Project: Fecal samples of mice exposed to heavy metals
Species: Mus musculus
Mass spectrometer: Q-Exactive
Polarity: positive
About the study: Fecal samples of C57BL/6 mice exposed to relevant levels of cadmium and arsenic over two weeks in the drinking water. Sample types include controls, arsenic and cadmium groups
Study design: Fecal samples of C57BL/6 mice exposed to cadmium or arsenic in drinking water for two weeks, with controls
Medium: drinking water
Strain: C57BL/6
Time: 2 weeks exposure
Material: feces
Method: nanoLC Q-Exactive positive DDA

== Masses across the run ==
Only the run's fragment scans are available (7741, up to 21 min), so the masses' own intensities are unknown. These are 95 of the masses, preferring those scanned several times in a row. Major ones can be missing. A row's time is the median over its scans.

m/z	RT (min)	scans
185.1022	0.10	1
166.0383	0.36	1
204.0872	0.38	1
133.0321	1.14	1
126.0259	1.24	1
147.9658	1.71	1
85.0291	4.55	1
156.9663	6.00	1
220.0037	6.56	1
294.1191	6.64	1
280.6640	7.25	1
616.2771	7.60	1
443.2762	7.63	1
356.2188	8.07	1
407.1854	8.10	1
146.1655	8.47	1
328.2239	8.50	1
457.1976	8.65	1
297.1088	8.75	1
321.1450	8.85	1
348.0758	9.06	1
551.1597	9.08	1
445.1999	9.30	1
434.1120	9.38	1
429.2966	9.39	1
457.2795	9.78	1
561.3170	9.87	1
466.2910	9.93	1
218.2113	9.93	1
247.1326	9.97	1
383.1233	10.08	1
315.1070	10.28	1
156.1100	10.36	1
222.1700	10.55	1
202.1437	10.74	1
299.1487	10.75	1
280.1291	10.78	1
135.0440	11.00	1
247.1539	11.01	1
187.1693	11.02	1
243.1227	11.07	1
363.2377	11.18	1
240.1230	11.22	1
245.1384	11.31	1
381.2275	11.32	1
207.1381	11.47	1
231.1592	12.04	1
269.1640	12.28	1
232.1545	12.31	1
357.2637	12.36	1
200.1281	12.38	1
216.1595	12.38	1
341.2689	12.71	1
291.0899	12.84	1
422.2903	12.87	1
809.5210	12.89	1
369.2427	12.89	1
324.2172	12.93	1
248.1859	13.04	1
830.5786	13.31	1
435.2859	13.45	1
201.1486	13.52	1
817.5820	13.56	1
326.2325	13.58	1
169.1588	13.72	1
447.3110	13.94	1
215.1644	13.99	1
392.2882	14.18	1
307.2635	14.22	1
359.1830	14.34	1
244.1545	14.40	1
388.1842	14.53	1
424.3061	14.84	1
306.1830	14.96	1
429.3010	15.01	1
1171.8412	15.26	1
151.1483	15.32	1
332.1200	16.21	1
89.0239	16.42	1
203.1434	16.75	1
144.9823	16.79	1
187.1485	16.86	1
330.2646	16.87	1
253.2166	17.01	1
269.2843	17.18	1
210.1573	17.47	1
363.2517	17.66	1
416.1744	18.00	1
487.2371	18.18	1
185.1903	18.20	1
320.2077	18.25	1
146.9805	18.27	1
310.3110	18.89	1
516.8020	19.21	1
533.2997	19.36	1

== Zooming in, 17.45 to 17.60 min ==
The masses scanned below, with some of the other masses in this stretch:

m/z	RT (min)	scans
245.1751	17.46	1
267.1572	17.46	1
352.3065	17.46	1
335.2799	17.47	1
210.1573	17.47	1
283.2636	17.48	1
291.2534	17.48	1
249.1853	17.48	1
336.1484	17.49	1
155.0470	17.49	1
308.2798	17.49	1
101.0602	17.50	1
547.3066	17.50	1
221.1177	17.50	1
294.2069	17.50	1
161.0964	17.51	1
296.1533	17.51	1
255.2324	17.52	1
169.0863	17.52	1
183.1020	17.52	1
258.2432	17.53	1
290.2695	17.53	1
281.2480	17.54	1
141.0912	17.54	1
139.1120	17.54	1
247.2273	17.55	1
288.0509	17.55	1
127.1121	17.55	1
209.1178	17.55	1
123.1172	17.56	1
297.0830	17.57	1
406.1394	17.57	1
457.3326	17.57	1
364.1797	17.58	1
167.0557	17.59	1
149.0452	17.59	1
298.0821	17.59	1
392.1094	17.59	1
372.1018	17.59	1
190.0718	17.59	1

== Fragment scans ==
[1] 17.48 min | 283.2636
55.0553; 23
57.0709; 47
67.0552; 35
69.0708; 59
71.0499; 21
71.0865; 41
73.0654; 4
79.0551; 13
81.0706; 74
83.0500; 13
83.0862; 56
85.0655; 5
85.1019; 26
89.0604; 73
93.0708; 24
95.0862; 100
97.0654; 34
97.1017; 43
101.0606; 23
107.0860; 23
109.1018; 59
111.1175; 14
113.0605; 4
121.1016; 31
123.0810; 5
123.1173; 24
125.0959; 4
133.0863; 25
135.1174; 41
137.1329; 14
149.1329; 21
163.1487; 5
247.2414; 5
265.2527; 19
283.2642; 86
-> C18H35O2+; most likely C18H34O2 as [M+H]+. No structure assigned.
Peak assignments:
55.0553 = C4H7+
57.0709 = C4H9+
67.0552 = C5H7+
69.0708 = C5H9+
71.0499 = C4H7O+
71.0865 = C5H11+
73.0654 = C4H9O+
79.0551 = C6H7+
81.0706 = C6H9+
83.0500 = C5H7O+
83.0862 = C6H11+
85.0655 = C5H9O+
85.1019 = C6H13+
93.0708 = C7H9+
95.0862 = C7H11+
97.0654 = C6H9O+
97.1017 = C7H13+
101.0606 = C5H9O2+
107.0860 = C8H11+
109.1018 = C8H13+
111.1175 = C8H15+
113.0605 = C6H9O2+
121.1016 = C9H13+
123.0810 = C8H11O+
123.1173 = C9H15+
125.0959 = C8H13O+
135.1174 = C10H15+
137.1329 = C10H17+
149.1329 = C11H17+
265.2527 = C18H33O+
283.2642 = C18H35O2+ (precursor)

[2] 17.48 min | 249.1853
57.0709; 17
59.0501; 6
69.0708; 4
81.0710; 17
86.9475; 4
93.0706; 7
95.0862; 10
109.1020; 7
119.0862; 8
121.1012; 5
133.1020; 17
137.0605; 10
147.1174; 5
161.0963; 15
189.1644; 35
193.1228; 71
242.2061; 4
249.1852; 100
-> The ion is C16H25O2+.
Peak assignments:
57.0709 = C4H9+
59.0501 = C3H7O+
69.0708 = C5H9+
81.0710 = C6H9+
93.0706 = C7H9+
95.0862 = C7H11+
109.1020 = C8H13+
119.0862 = C9H11+
121.1012 = C9H13+
133.1020 = C10H13+
137.0605 = C8H9O2+
147.1174 = C11H15+
161.0963 = C11H13O+
189.1644 = C14H21+
193.1228 = C12H17O2+
249.1852 = C16H25O2+ (precursor)

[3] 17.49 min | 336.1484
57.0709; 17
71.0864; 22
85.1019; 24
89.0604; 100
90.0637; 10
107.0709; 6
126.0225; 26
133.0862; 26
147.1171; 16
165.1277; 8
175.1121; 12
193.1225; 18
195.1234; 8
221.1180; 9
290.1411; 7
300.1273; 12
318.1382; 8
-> C14H26NO6S+; most likely C14H25NO6S as [M+H]+. No structure assigned.
Peak assignments:
57.0709 = C4H9+
71.0864 = C5H11+
85.1019 = C6H13+
89.0604 = C4H9O2+
107.0709 = C4H11O3+
126.0225 = C2H8NO3S+
133.0862 = C6H13O3+
147.1171 = C11H15+
165.1277 = C11H17O+
175.1121 = C12H15O+
193.1225 = C12H17O2+
195.1234 = C8H19O5+
221.1180 = C13H17O3+
300.1273 = C14H22NO4S+
318.1382 = C14H24NO5S+

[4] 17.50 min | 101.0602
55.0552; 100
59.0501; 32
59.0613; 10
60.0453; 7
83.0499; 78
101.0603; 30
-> The ion is C5H9O2+. Class: Lactones. Possibly formed in the source.
Peak assignments:
55.0552 = C4H7+
59.0501 = C3H7O+
83.0499 = C5H7O+
101.0603 = C5H9O2+ (precursor)

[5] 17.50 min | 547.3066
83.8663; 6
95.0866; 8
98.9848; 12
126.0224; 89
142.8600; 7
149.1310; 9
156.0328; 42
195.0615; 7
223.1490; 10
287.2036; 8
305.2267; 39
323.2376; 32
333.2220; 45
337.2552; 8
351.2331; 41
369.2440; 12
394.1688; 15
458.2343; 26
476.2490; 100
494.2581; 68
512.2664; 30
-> C26H47N2O8S+; most likely C26H43NO8S as [M+NH4]+. No structure assigned. Class: Steroids and steroid derivatives.
Possible structures for C26H43NO8S [M+NH4]+ (probability):
CC(C=CC(=O)NCCS(=O)(=O)O)C1CCC2C3C(O)C(O)C4CC(O)CCC4(C)C3CC(O)C12C: 12%
not listed: 88%
Peak assignments:
95.0866 = C7H11+
126.0224 = C2H8NO3S+
156.0328 = C3H10NO4S+
195.0615 = C5H11N2O6+
287.2036 = C16H31O2S+
458.2343 = C23H38O7S+•
476.2490 = C26H38NO5S+
494.2581 = C26H40NO6S+

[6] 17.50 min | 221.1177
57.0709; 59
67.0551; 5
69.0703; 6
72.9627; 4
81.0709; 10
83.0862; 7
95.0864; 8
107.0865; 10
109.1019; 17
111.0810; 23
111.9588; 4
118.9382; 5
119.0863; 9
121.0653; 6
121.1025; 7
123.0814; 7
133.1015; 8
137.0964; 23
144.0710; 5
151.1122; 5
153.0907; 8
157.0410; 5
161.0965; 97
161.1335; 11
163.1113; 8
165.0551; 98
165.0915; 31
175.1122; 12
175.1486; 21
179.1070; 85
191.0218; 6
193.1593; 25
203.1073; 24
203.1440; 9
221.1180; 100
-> The ion is C13H17O3+. A better scan would help confirm this.
Peak assignments:
57.0709 = C4H9+
67.0551 = C5H7+
69.0703 = C5H9+
81.0709 = C6H9+
83.0862 = C6H11+
95.0864 = C7H11+
107.0865 = C8H11+
109.1019 = C8H13+
111.0810 = C7H11O+
119.0863 = C9H11+
121.0653 = C8H9O+
121.1025 = C9H13+
123.0814 = C8H11O+
133.1015 = C10H13+
137.0964 = C9H13O+
151.1122 = C10H15O+
153.0907 = C9H13O2+
161.0965 = C11H13O+
165.0551 = C9H9O3+
165.0915 = C10H13O2+
175.1122 = C12H15O+
179.1070 = C11H15O2+
203.1073 = C13H15O2+
221.1180 = C13H17O3+ (precursor)

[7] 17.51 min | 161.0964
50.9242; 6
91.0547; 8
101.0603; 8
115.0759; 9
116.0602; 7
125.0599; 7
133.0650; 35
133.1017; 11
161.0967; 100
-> The ion is C11H13O+.
Possible structures for C11H12O [M+H]+ (probability):
1-ethoxy-4-prop-2-ynylbenzene, C#CCc1ccc(OCC)cc1: 14%
1-ethoxy-4-prop-1-ynylbenzene, CC#Cc1ccc(OCC)cc1: 6%
2-[3-[(E)-prop-1-enyl]phenyl]acetaldehyde, CC=Cc1cccc(CC=O)c1: 3%
not listed: 77%
Peak assignments:
91.0547 = C7H7+
133.0650 = C9H9O+
133.1017 = C10H13+
161.0967 = C11H13O+ (precursor)

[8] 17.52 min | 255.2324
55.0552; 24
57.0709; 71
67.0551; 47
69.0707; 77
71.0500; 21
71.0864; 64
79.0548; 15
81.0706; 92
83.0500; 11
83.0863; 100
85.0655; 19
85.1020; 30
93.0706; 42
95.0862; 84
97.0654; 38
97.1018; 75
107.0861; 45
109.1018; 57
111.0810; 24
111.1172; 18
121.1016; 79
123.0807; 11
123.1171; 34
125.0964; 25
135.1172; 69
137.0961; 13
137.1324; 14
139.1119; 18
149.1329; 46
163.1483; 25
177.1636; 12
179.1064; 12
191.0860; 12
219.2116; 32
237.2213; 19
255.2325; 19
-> The ion is C16H31O2+.
Peak assignments:
55.0552 = C4H7+
57.0709 = C4H9+
67.0551 = C5H7+
69.0707 = C5H9+
71.0500 = C4H7O+
71.0864 = C5H11+
79.0548 = C6H7+
81.0706 = C6H9+
83.0500 = C5H7O+
83.0863 = C6H11+
85.0655 = C5H9O+
85.1020 = C6H13+
93.0706 = C7H9+
95.0862 = C7H11+
97.0654 = C6H9O+
97.1018 = C7H13+
107.0861 = C8H11+
109.1018 = C8H13+
111.0810 = C7H11O+
111.1172 = C8H15+
121.1016 = C9H13+
123.0807 = C8H11O+
123.1171 = C9H15+
125.0964 = C8H13O+
135.1172 = C10H15+
137.0961 = C9H13O+
137.1324 = C10H17+
139.1119 = C9H15O+
177.1636 = C13H21+
219.2116 = C16H27+
237.2213 = C16H29O+
255.2325 = C16H31O2+ (precursor)

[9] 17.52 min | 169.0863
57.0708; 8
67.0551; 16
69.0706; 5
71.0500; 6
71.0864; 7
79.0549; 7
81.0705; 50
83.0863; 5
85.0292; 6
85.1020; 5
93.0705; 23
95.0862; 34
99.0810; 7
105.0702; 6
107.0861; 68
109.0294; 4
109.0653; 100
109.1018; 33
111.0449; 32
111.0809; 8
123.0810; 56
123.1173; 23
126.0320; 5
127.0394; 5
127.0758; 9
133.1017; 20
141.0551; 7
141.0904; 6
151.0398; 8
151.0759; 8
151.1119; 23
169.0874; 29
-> C9H13O3+; most likely C9H12O3 as [M+H]+. No structure assigned.
Peak assignments:
57.0708 = C4H9+
67.0551 = C5H7+
69.0706 = C5H9+
71.0500 = C4H7O+
71.0864 = C5H11+
79.0549 = C6H7+
81.0705 = C6H9+
83.0863 = C6H11+
85.0292 = C4H5O2+
85.1020 = C6H13+
93.0705 = C7H9+
95.0862 = C7H11+
99.0810 = C6H11O+
105.0702 = C8H9+
107.0861 = C8H11+
109.0294 = C6H5O2+
109.0653 = C7H9O+
111.0449 = C6H7O2+
111.0809 = C7H11O+
123.0810 = C8H11O+
127.0394 = C6H7O3+
127.0758 = C7H11O2+
141.0551 = C7H9O3+
151.0759 = C9H11O2+
169.0874 = C9H13O3+ (precursor)

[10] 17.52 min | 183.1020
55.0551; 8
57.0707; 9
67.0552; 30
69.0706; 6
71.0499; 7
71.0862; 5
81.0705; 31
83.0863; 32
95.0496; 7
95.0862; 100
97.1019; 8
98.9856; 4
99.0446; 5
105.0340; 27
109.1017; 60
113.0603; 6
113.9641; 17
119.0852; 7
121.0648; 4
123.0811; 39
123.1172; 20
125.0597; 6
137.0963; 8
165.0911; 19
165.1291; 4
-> The ion is C10H15O3+.
Peak assignments:
55.0551 = C4H7+
57.0707 = C4H9+
67.0552 = C5H7+
69.0706 = C5H9+
71.0499 = C4H7O+
71.0862 = C5H11+
81.0705 = C6H9+
83.0863 = C6H11+
95.0496 = C6H7O+
95.0862 = C7H11+
97.1019 = C7H13+
99.0446 = C5H7O2+
105.0340 = C7H5O+
109.1017 = C8H13+
113.0603 = C6H9O2+
119.0852 = C9H11+
121.0648 = C8H9O+
123.0811 = C8H11O+
125.0597 = C7H9O2+
137.0963 = C9H13O+
165.0911 = C10H13O2+

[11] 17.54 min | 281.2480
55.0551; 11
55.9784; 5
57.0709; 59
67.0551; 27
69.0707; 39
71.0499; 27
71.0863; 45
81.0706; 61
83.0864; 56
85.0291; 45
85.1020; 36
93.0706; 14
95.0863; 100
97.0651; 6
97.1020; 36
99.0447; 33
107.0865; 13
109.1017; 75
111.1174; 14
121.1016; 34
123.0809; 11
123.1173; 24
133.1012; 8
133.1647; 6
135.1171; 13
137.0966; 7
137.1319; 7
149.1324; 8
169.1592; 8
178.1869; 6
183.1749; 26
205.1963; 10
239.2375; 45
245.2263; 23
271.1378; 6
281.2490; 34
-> The ion is C18H33O2+.
Peak assignments:
55.0551 = C4H7+
57.0709 = C4H9+
67.0551 = C5H7+
69.0707 = C5H9+
71.0499 = C4H7O+
71.0863 = C5H11+
81.0706 = C6H9+
83.0864 = C6H11+
85.0291 = C4H5O2+
85.1020 = C6H13+
93.0706 = C7H9+
95.0863 = C7H11+
97.0651 = C6H9O+
97.1020 = C7H13+
99.0447 = C5H7O2+
107.0865 = C8H11+
109.1017 = C8H13+
111.1174 = C8H15+
121.1016 = C9H13+
123.0809 = C8H11O+
123.1173 = C9H15+
133.1012 = C10H13+
135.1171 = C10H15+
137.0966 = C9H13O+
149.1324 = C11H17+
169.1592 = C11H21O+
183.1749 = C12H23O+
205.1963 = C15H25+
239.2375 = C16H31O+
245.2263 = C18H29+
281.2490 = C18H33O2+ (precursor)

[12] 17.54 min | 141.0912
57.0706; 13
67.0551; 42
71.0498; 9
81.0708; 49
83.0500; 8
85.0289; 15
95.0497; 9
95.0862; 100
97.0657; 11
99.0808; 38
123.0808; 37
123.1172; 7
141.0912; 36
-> C8H13O2+; most likely C8H12O2 as [M+H]+. No structure assigned.
Peak assignments:
57.0706 = C4H9+
67.0551 = C5H7+
71.0498 = C4H7O+
81.0708 = C6H9+
83.0500 = C5H7O+
85.0289 = C4H5O2+
95.0497 = C6H7O+
95.0862 = C7H11+
97.0657 = C6H9O+
99.0808 = C6H11O+
123.0808 = C8H11O+
141.0912 = C8H13O2+ (precursor)

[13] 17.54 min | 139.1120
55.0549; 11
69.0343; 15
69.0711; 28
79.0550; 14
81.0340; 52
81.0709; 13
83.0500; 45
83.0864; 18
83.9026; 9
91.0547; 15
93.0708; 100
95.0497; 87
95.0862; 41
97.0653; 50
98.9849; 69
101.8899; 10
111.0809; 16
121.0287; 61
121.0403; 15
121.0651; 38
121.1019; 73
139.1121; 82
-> The ion is C9H15O+.
Peak assignments:
55.0549 = C4H7+
69.0343 = C4H5O+
69.0711 = C5H9+
79.0550 = C6H7+
81.0340 = C5H5O+
81.0709 = C6H9+
83.0500 = C5H7O+
83.0864 = C6H11+
91.0547 = C7H7+
93.0708 = C7H9+
95.0497 = C6H7O+
95.0862 = C7H11+
97.0653 = C6H9O+
111.0809 = C7H11O+
121.1019 = C9H13+
139.1121 = C9H15O+ (precursor)

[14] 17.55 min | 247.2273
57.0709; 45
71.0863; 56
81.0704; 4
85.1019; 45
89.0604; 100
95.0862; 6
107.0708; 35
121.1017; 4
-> [M+H]+ of C14H30O3; a weak lead is 2-(2-decoxyethoxy)ethanol, CCCCCCCCCCOCCOCCO or something close to it. Class: Organooxygen compounds.
Peak assignments:
57.0709 = C4H9+
71.0863 = C5H11+
81.0704 = C6H9+
85.1019 = C6H13+
95.0862 = C7H11+
107.0708 = C4H11O3+
121.1017 = C9H13+

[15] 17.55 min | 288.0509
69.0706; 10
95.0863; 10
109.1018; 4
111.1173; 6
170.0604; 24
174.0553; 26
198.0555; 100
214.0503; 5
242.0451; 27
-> C14H10NO6+; most likely C14H9NO6 as [M+H]+. No structure assigned.
Peak assignments:
170.0604 = C11H8NO+
174.0553 = C10H8NO2+
198.0555 = C12H8NO2+
214.0503 = C12H8NO3+
242.0451 = C13H8NO4+

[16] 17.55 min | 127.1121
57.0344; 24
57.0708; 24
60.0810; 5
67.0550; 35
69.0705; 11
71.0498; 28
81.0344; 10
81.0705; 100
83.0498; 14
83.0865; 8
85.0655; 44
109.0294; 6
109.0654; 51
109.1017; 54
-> C8H15O+; most likely C8H14O as [M+H]+. No structure assigned.
Peak assignments:
57.0344 = C3H5O+
57.0708 = C4H9+
67.0550 = C5H7+
69.0705 = C5H9+
71.0498 = C4H7O+
81.0705 = C6H9+
83.0498 = C5H7O+
83.0865 = C6H11+
85.0655 = C5H9O+
109.1017 = C8H13+

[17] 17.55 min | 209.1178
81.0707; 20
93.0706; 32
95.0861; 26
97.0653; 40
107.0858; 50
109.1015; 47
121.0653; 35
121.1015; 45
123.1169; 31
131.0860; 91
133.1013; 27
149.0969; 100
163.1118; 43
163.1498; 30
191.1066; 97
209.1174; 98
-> The ion is C12H17O3+.
Peak assignments:
81.0707 = C6H9+
93.0706 = C7H9+
95.0861 = C7H11+
97.0653 = C6H9O+
107.0858 = C8H11+
109.1015 = C8H13+
121.0653 = C8H9O+
121.1015 = C9H13+
123.1169 = C9H15+
131.0860 = C10H11+
133.1013 = C10H13+
149.0969 = C10H13O+
163.1118 = C11H15O+
191.1066 = C12H15O2+
209.1174 = C12H17O3+ (precursor)

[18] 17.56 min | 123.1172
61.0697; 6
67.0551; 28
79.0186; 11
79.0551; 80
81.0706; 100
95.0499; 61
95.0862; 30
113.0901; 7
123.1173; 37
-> The ion is C9H15+.
Peak assignments:
67.0551 = C5H7+
79.0551 = C6H7+
81.0706 = C6H9+
95.0862 = C7H11+
123.1173 = C9H15+ (precursor)

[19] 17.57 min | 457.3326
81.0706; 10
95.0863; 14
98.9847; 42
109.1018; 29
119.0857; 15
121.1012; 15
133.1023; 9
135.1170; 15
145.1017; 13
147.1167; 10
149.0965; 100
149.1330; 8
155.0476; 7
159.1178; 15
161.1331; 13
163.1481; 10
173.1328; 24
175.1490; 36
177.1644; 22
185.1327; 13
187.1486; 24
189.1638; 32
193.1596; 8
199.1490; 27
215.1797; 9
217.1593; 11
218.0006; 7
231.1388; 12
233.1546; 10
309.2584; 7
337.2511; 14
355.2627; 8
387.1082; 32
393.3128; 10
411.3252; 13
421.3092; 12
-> C29H45O4+; most likely C29H44O4 as [M+H]+. No structure assigned.
Possible structures for C29H44O4 [M+H]+ (probability):
30-Norhederagenin, C=C1CCC2(C(=O)O)CCC3(C)C(=CCC4C5(C)CCC(O)C(C)(CO)C5CCC43C)C2C1: 5%
CC(C)=CCCC1=C2C(CC3(C)C2CC(O)C2C4(C)CCC(O)C(C)C4CCC23C)OC1=O: 5%
not listed: 90%
Peak assignments:
81.0706 = C6H9+
95.0863 = C7H11+
109.1018 = C8H13+
119.0857 = C9H11+
121.1012 = C9H13+
133.1023 = C10H13+
135.1170 = C10H15+
145.1017 = C11H13+
147.1167 = C11H15+
149.0965 = C10H13O+
149.1330 = C11H17+
159.1178 = C12H15+
161.1331 = C12H17+
163.1481 = C12H19+
173.1328 = C13H17+
175.1490 = C13H19+
177.1644 = C13H21+
185.1327 = C14H17+
187.1486 = C14H19+
189.1638 = C14H21+
193.1596 = C13H21O+
199.1490 = C15H19+
215.1797 = C16H23+
217.1593 = C15H21O+
231.1388 = C15H19O2+
233.1546 = C15H21O2+
309.2584 = C23H33+
355.2627 = C24H35O2+
411.3252 = C28H43O2+
421.3092 = C29H41O2+

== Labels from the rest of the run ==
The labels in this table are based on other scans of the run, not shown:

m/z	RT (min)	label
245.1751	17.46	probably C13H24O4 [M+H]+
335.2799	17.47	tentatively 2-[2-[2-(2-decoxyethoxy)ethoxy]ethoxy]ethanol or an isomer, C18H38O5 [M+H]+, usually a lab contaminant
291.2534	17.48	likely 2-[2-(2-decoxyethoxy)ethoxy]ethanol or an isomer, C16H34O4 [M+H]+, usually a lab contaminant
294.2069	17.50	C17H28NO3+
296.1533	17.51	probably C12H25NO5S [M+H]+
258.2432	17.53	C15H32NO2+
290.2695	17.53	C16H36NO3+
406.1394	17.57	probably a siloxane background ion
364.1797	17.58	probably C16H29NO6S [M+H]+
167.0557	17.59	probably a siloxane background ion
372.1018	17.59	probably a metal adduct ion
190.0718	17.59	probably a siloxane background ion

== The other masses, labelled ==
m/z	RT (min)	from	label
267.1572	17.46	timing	probably [M+Na]+ of the molecule that gives 245.1751 (C13H24O4)
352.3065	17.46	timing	probably [M+NH4]+ of the molecule that gives 335.2799 (C18H38O5), usually a lab contaminant
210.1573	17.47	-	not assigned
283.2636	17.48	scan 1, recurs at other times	probably C18H34O2 [M+H]+ (perhaps background, or a peak's tail)
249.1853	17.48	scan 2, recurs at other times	C16H25O2+ (perhaps background, or a peak's tail)
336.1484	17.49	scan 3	probably C14H25NO6S [M+H]+
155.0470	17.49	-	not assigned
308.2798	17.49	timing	probably [M+NH4]+ of the molecule that gives 291.2534 (likely 2-[2-(2-decoxyethoxy)ethoxy]ethanol or an isomer), usually a lab contaminant
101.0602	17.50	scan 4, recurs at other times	C5H9O2+ (perhaps background, or a peak's tail)
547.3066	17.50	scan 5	probably C26H43NO8S [M+NH4]+
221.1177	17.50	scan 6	probably C13H17O3+
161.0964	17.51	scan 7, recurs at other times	C11H13O+ (perhaps background, or a peak's tail)
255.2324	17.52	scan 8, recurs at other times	C16H31O2+ (perhaps background, or a peak's tail)
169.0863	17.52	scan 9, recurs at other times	probably C9H12O3 [M+H]+ (perhaps background, or a peak's tail)
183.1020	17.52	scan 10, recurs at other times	C10H15O3+ (perhaps background, or a peak's tail)
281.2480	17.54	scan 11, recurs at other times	C18H33O2+ (perhaps background, or a peak's tail)
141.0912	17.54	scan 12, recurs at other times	probably C8H12O2 [M+H]+ (perhaps background, or a peak's tail)
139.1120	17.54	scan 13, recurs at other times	C9H15O+ (perhaps background, or a peak's tail)
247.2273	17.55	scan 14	tentatively 2-(2-decoxyethoxy)ethanol or an isomer, C14H30O3 [M+H]+, usually a lab contaminant
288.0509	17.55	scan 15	probably C14H9NO6 [M+H]+
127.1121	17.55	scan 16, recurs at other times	probably C8H14O [M+H]+ (perhaps background, or a peak's tail)
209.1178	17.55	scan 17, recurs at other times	C12H17O3+ (perhaps background, or a peak's tail)
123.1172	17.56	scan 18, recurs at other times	C9H15+ (perhaps background, or a peak's tail)
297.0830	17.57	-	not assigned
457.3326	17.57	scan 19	probably C29H44O4 [M+H]+
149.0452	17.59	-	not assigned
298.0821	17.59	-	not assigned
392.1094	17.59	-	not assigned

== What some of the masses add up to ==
- At 17.46 min, 2 masses probably come from one molecule, C13H24O4: 245.1751 [M+H]+ and 267.1572 [M+Na]+.
- At 17.47 min, 2 masses probably come from one molecule, tentatively 2-[2-[2-(2-decoxyethoxy)ethoxy]ethoxy]ethanol or an isomer (C18H38O5), usually a lab contaminant: 335.2799 [M+H]+ and 352.3065 [M+NH4]+.
- At 17.48 min, 2 masses probably come from one molecule, likely 2-[2-(2-decoxyethoxy)ethoxy]ethanol or an isomer (C16H34O4), usually a lab contaminant: 291.2534 [M+H]+ and 308.2798 [M+NH4]+.